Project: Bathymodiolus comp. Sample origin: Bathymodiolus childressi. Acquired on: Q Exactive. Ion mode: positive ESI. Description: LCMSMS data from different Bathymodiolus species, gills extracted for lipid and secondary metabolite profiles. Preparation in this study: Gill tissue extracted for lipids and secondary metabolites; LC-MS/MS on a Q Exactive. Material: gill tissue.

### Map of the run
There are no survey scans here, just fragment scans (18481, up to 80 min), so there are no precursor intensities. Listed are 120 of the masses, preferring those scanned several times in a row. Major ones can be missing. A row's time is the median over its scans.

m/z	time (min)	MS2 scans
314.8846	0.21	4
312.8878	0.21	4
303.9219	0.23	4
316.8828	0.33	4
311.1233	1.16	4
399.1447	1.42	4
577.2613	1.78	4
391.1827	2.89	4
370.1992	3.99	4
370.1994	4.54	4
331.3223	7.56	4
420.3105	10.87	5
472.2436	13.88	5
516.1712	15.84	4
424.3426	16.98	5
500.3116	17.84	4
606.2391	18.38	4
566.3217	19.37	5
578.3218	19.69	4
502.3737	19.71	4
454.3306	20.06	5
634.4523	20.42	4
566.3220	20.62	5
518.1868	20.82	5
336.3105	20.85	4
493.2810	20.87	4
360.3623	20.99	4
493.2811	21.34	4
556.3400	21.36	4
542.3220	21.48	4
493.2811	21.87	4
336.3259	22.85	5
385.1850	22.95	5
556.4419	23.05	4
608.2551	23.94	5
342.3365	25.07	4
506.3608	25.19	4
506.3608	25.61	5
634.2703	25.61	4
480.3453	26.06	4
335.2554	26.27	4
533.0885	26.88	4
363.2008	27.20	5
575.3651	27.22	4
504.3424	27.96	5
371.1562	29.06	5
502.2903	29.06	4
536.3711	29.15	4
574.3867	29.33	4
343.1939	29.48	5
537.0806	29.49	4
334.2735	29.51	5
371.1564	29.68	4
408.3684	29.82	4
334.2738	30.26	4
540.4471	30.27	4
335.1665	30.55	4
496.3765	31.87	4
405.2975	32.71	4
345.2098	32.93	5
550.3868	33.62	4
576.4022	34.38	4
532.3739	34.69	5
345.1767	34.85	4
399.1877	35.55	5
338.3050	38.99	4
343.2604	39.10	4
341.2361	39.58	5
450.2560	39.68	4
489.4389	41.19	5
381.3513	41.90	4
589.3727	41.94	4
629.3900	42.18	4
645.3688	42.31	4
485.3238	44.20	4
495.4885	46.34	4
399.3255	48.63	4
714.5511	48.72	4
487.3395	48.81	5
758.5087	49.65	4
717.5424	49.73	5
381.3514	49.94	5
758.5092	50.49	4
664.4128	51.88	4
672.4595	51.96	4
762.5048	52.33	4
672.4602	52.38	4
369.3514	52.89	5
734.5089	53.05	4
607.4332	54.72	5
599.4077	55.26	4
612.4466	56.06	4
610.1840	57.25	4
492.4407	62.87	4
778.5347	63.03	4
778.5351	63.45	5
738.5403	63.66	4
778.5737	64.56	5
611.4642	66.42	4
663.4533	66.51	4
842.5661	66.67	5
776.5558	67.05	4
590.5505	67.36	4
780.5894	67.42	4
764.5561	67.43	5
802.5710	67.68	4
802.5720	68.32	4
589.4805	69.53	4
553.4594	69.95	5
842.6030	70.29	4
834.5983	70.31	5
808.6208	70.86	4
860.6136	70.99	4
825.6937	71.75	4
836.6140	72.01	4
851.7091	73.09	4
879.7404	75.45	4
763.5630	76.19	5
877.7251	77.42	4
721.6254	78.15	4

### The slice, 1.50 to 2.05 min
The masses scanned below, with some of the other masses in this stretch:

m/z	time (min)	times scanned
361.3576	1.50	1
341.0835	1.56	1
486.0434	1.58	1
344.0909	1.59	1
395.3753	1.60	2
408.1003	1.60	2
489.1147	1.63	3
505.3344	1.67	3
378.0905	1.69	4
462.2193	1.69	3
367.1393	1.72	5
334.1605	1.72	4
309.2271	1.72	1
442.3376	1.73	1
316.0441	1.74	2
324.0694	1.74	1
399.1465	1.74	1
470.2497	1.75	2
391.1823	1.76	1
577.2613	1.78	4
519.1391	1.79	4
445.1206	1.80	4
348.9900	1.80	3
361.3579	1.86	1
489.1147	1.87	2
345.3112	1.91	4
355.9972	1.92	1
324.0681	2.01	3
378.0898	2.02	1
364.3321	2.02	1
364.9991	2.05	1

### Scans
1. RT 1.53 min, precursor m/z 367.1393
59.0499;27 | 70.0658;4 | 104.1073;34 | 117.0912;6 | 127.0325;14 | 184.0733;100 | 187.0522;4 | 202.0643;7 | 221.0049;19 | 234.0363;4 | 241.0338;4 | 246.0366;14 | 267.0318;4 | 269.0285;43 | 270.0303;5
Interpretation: Possibly a dimer of the ion at 184.0733. Small ions: 117.0912 C6H13O2+, 104.1073 C5H14NO+.

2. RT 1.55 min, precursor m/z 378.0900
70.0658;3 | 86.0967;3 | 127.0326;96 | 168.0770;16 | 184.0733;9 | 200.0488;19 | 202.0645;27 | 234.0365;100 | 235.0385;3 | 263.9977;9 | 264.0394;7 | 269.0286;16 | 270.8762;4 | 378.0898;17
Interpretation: C12H20N5O5S2+; most likely C12H19N5O5S2 as [M+H]+. No structure assigned. (p = 0.80).
Candidates for C12H19N5O5S2 [M+H]+, with the chance of each: Cn1cnc(SSCC(N)C(=O)NCC(=O)O)c1CC(N)C(=O)O (in silico) (16%) | other (84%)
Peak formulas, by exact mass: 378.0898 = C12H20N5O5S2+ (precursor) | 234.0365 = C7H12N3O2S2+ | 202.0645 = C7H12N3O2S+ | 200.0488 = C7H10N3O2S+ | 168.0770 = C7H10N3O2+ | 127.0326 = C5H7N2S+

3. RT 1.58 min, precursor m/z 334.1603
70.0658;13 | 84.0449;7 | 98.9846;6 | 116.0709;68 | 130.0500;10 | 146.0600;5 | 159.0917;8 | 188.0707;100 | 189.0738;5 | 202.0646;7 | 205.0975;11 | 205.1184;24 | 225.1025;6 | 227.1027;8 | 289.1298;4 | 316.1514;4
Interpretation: Tentative composition C13H24N3O7+. (p = 0.64).
Peak formulas, by exact mass: 227.1027 = C10H15N2O4+ | 205.1184 = C8H17N2O4+ | 205.0975 = C11H13N2O2+ | 188.0707 = C11H10NO2+ | 159.0917 = C10H11N2+ | 146.0600 = C9H8NO+ | 130.0500 = C5H8NO3+ | 116.0709 = C5H10NO2+ | 84.0449 = C4H6NO+ | 70.0658 = C4H8N+

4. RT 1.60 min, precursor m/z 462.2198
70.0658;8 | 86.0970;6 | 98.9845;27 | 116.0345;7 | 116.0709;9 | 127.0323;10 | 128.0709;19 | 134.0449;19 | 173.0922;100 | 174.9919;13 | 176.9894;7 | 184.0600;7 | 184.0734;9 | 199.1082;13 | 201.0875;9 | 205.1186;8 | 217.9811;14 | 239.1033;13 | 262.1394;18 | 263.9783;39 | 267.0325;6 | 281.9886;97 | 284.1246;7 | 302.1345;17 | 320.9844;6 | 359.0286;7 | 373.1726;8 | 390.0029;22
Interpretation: C18H32N5O9+; most likely C18H31N5O9 as [M+H]+. No structure assigned.

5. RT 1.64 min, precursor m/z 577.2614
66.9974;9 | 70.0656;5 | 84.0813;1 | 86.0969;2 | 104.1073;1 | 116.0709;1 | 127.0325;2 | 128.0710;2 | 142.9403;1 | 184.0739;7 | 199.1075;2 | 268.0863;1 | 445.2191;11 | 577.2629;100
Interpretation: Small ions: 128.0710 C6H10NO2+, 116.0709 C5H10NO2+, 104.1073 C5H14NO+, 86.0969 C5H12N+, 84.0813 C5H10N+, 70.0656 C4H8N+.

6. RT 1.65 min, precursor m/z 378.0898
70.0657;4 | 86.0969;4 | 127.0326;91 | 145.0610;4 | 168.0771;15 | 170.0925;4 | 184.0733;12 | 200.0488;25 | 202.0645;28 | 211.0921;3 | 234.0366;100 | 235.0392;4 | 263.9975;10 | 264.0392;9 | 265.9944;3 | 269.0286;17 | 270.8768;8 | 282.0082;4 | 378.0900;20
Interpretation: C12H20N5O5S2+; most likely C12H19N5O5S2 as [M+H]+. No structure assigned. (p = 0.81).
Candidates for C12H19N5O5S2 [M+H]+, with the chance of each: Cn1cnc(SSCC(N)C(=O)NCC(=O)O)c1CC(N)C(=O)O (in silico) (16%) | other (84%)
Peak formulas, by exact mass: 378.0900 = C12H20N5O5S2+ (precursor) | 234.0366 = C7H12N3O2S2+ | 202.0645 = C7H12N3O2S+ | 200.0488 = C7H10N3O2S+ | 168.0771 = C7H10N3O2+ | 127.0326 = C5H7N2S+

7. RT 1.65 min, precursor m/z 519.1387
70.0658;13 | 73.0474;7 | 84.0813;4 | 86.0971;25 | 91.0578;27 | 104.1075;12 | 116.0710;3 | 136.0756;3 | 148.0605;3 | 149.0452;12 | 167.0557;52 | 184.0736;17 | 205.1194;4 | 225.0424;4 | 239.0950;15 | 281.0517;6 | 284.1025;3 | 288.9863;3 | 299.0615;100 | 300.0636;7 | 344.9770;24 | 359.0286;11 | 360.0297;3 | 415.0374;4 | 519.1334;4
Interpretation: Likely siloxane background ion. (p = 0.95)

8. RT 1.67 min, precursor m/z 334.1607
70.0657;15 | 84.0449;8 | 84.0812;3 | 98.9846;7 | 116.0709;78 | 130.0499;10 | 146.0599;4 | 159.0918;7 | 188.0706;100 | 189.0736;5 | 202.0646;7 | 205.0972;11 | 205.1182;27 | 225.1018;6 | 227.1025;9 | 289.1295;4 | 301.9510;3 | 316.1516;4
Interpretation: Tentative composition C13H24N3O7+. (p = 0.64).
Peak formulas, by exact mass: 316.1516 = C13H22N3O6+ loss of H2O | 227.1025 = C10H15N2O4+ | 205.1182 = C8H17N2O4+ | 205.0972 = C11H13N2O2+ | 188.0706 = C11H10NO2+ | 159.0918 = C10H11N2+ | 130.0499 = C5H8NO3+ | 116.0709 = C5H10NO2+ | 84.0449 = C4H6NO+ | 70.0657 = C4H8N+

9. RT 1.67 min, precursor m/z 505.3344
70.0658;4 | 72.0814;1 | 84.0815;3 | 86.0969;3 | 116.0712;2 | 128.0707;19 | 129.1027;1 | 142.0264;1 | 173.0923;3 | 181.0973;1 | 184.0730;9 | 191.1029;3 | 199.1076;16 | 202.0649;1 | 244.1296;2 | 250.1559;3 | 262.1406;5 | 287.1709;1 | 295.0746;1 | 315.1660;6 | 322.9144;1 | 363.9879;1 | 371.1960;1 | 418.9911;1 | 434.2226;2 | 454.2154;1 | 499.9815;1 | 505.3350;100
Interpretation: Small ions: 173.0923 C7H13N2O3+, 129.1027 C6H13N2O+, 128.0707 C6H10NO2+, 116.0712 C5H10NO2+, 86.0969 C5H12N+, 84.0815 C5H10N+, 72.0814 C4H10N+, 70.0658 C4H8N+.

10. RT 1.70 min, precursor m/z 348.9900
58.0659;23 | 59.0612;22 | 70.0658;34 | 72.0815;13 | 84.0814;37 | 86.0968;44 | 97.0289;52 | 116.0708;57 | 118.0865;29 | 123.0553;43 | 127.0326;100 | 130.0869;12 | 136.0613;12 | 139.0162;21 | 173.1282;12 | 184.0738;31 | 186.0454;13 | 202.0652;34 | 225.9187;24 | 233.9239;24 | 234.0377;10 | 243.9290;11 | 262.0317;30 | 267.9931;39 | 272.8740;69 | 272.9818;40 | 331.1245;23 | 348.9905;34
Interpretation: Small ions: 130.0869 C6H12NO2+, 123.0553 C6H7N2O+, 118.0865 C5H12NO2+, 116.0708 C5H10NO2+, 97.0289 C5H5O2+, 86.0968 C5H12N+, 84.0814 C5H10N+, 72.0815 C4H10N+, 70.0658 C4H8N+.

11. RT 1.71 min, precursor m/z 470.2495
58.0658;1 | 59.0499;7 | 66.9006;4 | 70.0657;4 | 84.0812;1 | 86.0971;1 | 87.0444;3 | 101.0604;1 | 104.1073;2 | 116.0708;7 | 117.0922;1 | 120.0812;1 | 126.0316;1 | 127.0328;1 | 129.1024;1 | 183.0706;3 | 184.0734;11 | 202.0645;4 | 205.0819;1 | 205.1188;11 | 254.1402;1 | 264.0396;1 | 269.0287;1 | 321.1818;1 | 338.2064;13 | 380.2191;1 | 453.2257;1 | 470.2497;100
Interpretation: Small ions: 129.1024 C6H13N2O+, 120.0812 C8H10N+, 116.0708 C5H10NO2+, 104.1073 C5H14NO+, 101.0604 C5H9O2+, 87.0444 C4H7O2+, 86.0971 C5H12N+, 84.0812 C5H10N+, 70.0657 C4H8N+, 58.0658 C3H8N+. Ranked ion formulas (unconfirmed): C22H36N3O8+ 0.46.

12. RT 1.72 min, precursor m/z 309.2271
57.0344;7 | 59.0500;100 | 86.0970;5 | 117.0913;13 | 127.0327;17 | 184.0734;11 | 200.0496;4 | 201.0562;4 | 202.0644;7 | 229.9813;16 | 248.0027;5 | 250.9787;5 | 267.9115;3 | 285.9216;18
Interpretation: C15H33O6+; most likely C15H32O6 as [M+H]+. No structure assigned. (p = 0.83).
Peak formulas, by exact mass: 117.0913 = C6H13O2+ | 59.0500 = C3H7O+ | 57.0344 = C3H5O+

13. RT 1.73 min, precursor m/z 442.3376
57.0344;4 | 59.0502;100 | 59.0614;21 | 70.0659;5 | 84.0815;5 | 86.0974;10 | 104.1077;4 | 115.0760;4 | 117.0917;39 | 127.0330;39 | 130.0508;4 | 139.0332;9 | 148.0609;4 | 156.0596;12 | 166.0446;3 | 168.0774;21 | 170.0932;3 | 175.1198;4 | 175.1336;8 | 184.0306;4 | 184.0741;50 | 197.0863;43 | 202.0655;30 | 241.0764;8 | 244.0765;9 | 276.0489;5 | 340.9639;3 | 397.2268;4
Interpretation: Small ions: 168.0774 C7H10N3O2+, 117.0917 C6H13O2+, 70.0659 C4H8N+.

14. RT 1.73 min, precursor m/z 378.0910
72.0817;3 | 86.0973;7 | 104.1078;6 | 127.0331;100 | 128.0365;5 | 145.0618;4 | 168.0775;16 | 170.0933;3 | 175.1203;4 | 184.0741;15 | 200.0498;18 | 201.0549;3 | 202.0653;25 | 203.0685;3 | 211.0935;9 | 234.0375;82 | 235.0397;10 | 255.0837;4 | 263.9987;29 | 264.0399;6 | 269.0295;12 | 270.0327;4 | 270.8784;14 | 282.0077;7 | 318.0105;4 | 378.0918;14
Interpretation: C12H20N5O5S2+; most likely C12H19N5O5S2 as [M+H]+. No structure assigned. (p = 0.79).
Candidates for C12H19N5O5S2 [M+H]+, with the chance of each: Cn1cnc(SSCC(N)C(=O)NCC(=O)O)c1CC(N)C(=O)O (in silico) (16%) | other (84%)
Peak formulas, by exact mass: 378.0918 = C12H20N5O5S2+ (precursor) | 269.0295 = C10H11N3O2S2+• | 264.0399 = C6H10N5O5S+ | 263.9987 = C6H8N4O4S2+• | 234.0375 = C7H12N3O2S2+ | 202.0653 = C7H12N3O2S+ | 200.0498 = C7H10N3O2S+ | 175.1203 = C6H15N4O2+ | 168.0775 = C7H10N3O2+ | 127.0331 = C5H7N2S+ | 104.1078 = C5H14NO+ | 86.0973 = C5H12N+

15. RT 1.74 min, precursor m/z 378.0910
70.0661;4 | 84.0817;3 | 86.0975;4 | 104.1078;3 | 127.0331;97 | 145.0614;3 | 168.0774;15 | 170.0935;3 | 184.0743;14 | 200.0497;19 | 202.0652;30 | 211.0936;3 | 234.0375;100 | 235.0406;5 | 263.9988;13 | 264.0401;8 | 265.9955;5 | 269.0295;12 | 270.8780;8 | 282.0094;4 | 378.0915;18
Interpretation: C12H20N5O5S2+; most likely C12H19N5O5S2 as [M+H]+. No structure assigned. (p = 0.81).
Candidates for C12H19N5O5S2 [M+H]+, with the chance of each: Cn1cnc(SSCC(N)C(=O)NCC(=O)O)c1CC(N)C(=O)O (in silico) (16%) | other (84%)
Peak formulas, by exact mass: 378.0915 = C12H20N5O5S2+ (precursor) | 269.0295 = C10H11N3O2S2+• | 264.0401 = C6H10N5O5S+ | 263.9988 = C6H8N4O4S2+• | 234.0375 = C7H12N3O2S2+ | 202.0652 = C7H12N3O2S+ | 200.0497 = C7H10N3O2S+ | 168.0774 = C7H10N3O2+ | 127.0331 = C5H7N2S+ | 70.0661 = C4H8N+

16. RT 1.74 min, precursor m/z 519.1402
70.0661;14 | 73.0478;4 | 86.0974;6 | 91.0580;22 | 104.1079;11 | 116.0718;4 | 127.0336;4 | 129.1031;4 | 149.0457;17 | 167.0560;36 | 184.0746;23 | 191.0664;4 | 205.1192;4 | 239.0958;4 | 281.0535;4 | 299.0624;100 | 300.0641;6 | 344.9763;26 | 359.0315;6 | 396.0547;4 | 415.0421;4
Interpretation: Likely siloxane background ion. (p = 0.95)

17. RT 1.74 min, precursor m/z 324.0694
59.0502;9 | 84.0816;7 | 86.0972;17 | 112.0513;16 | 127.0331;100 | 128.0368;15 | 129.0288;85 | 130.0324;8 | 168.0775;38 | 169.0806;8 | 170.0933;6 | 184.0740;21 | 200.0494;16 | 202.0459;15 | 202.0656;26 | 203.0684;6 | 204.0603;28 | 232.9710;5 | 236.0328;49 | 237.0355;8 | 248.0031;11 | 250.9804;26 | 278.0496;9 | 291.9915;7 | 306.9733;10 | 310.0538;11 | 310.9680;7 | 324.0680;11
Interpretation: Small ions: 170.0933 C7H12N3O2+, 168.0775 C7H10N3O2+, 112.0513 C4H6N3O+, 86.0972 C5H12N+, 84.0816 C5H10N+.

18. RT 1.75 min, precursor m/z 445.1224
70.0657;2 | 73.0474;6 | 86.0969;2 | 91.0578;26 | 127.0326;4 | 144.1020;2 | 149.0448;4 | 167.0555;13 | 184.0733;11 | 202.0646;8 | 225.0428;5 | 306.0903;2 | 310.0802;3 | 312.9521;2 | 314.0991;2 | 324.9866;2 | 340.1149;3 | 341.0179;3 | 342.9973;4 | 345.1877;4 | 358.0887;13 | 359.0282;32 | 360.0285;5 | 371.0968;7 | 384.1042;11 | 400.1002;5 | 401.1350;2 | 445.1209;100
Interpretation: Small ions: 149.0448 C5H9O5+, 144.1020 C7H14NO2+, 86.0969 C5H12N+, 70.0657 C4H8N+.

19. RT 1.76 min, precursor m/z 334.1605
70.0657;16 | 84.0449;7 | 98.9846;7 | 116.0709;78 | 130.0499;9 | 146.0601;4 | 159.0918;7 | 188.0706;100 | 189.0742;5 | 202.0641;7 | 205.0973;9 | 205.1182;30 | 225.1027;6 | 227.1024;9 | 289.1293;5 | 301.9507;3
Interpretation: Tentative composition C13H24N3O7+. (p = 0.64).
Peak formulas, by exact mass: 227.1024 = C10H15N2O4+ | 205.1182 = C8H17N2O4+ | 205.0973 = C11H13N2O2+ | 188.0706 = C11H10NO2+ | 159.0918 = C10H11N2+ | 146.0601 = C9H8NO+ | 130.0499 = C5H8NO3+ | 116.0709 = C5H10NO2+ | 84.0449 = C4H6NO+ | 70.0657 = C4H8N+

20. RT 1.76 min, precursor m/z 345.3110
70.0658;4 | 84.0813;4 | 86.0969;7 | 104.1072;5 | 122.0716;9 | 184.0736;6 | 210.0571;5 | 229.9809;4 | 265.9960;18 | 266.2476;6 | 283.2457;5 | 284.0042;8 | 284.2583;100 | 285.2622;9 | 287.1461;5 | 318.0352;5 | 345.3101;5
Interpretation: Tentative composition C19H41N2O3+. A better scan would help confirm this.

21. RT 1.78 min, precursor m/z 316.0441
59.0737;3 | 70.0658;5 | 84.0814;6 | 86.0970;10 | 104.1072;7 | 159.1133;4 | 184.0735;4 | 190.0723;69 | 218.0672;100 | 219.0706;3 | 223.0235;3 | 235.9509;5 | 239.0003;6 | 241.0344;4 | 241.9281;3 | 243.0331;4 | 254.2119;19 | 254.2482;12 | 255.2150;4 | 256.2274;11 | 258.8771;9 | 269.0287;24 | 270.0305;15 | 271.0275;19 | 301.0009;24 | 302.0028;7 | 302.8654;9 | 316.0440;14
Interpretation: Losses from the precursor: H3PO4 to 218.0672. Small ions: 104.1072 C5H14NO+, 86.0970 C5H12N+, 84.0814 C5H10N+.

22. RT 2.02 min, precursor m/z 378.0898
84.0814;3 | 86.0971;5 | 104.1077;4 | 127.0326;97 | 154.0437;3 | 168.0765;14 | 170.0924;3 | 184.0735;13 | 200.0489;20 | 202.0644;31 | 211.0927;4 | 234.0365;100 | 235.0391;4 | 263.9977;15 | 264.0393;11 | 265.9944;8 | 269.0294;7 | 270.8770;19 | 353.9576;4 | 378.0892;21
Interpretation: C12H20N5O5S2+; most likely C12H19N5O5S2 as [M+H]+. No structure assigned. (p = 0.81).
Candidates for C12H19N5O5S2 [M+H]+, with the chance of each: Cn1cnc(SSCC(N)C(=O)NCC(=O)O)c1CC(N)C(=O)O (in silico) (16%) | other (84%)
Peak formulas, by exact mass: 378.0892 = C12H20N5O5S2+ (precursor) | 234.0365 = C7H12N3O2S2+ | 202.0644 = C7H12N3O2S+ | 200.0489 = C7H10N3O2S+ | 168.0765 = C7H10N3O2+ | 127.0326 = C5H7N2S+ | 104.1077 = C5H14NO+ | 86.0971 = C5H12N+

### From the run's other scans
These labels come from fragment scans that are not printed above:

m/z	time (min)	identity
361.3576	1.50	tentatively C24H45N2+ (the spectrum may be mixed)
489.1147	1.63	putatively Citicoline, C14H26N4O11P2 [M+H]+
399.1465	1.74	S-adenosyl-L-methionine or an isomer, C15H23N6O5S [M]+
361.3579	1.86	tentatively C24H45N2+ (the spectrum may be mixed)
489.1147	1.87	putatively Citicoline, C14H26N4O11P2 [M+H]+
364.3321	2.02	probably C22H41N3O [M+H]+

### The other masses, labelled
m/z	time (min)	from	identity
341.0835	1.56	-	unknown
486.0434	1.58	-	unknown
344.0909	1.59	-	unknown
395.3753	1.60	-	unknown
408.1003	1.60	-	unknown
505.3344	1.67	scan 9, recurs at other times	unknown (perhaps background, or a peak's tail)
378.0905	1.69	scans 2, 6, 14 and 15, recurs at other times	probably C12H19N5O5S2 [M+H]+ (perhaps background, or a peak's tail)
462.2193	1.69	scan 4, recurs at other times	probably C18H31N5O9 [M+H]+ (perhaps background, or a peak's tail)
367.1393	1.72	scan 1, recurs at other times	unknown (perhaps background, or a peak's tail)
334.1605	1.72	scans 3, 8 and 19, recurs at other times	tentatively C13H24N3O7+ (perhaps background, or a peak's tail)
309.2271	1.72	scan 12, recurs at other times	probably C15H32O6 [M+H]+ (perhaps background, or a peak's tail)
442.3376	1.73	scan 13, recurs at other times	unknown (perhaps background, or a peak's tail)
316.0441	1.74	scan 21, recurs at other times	unknown (perhaps background, or a peak's tail)
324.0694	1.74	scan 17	unknown
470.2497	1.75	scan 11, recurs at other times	unknown (perhaps background, or a peak's tail)
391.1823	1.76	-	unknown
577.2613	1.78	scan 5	unknown
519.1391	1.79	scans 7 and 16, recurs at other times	probably a siloxane background ion (perhaps background, or a peak's tail)
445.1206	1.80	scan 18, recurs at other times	unknown (perhaps background, or a peak's tail)
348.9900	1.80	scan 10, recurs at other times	unknown (perhaps background, or a peak's tail)
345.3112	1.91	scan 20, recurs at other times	tentatively C19H41N2O3+ (perhaps background, or a peak's tail)
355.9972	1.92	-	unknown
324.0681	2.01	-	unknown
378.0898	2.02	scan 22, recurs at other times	probably C12H19N5O5S2 [M+H]+ (perhaps background, or a peak's tail)
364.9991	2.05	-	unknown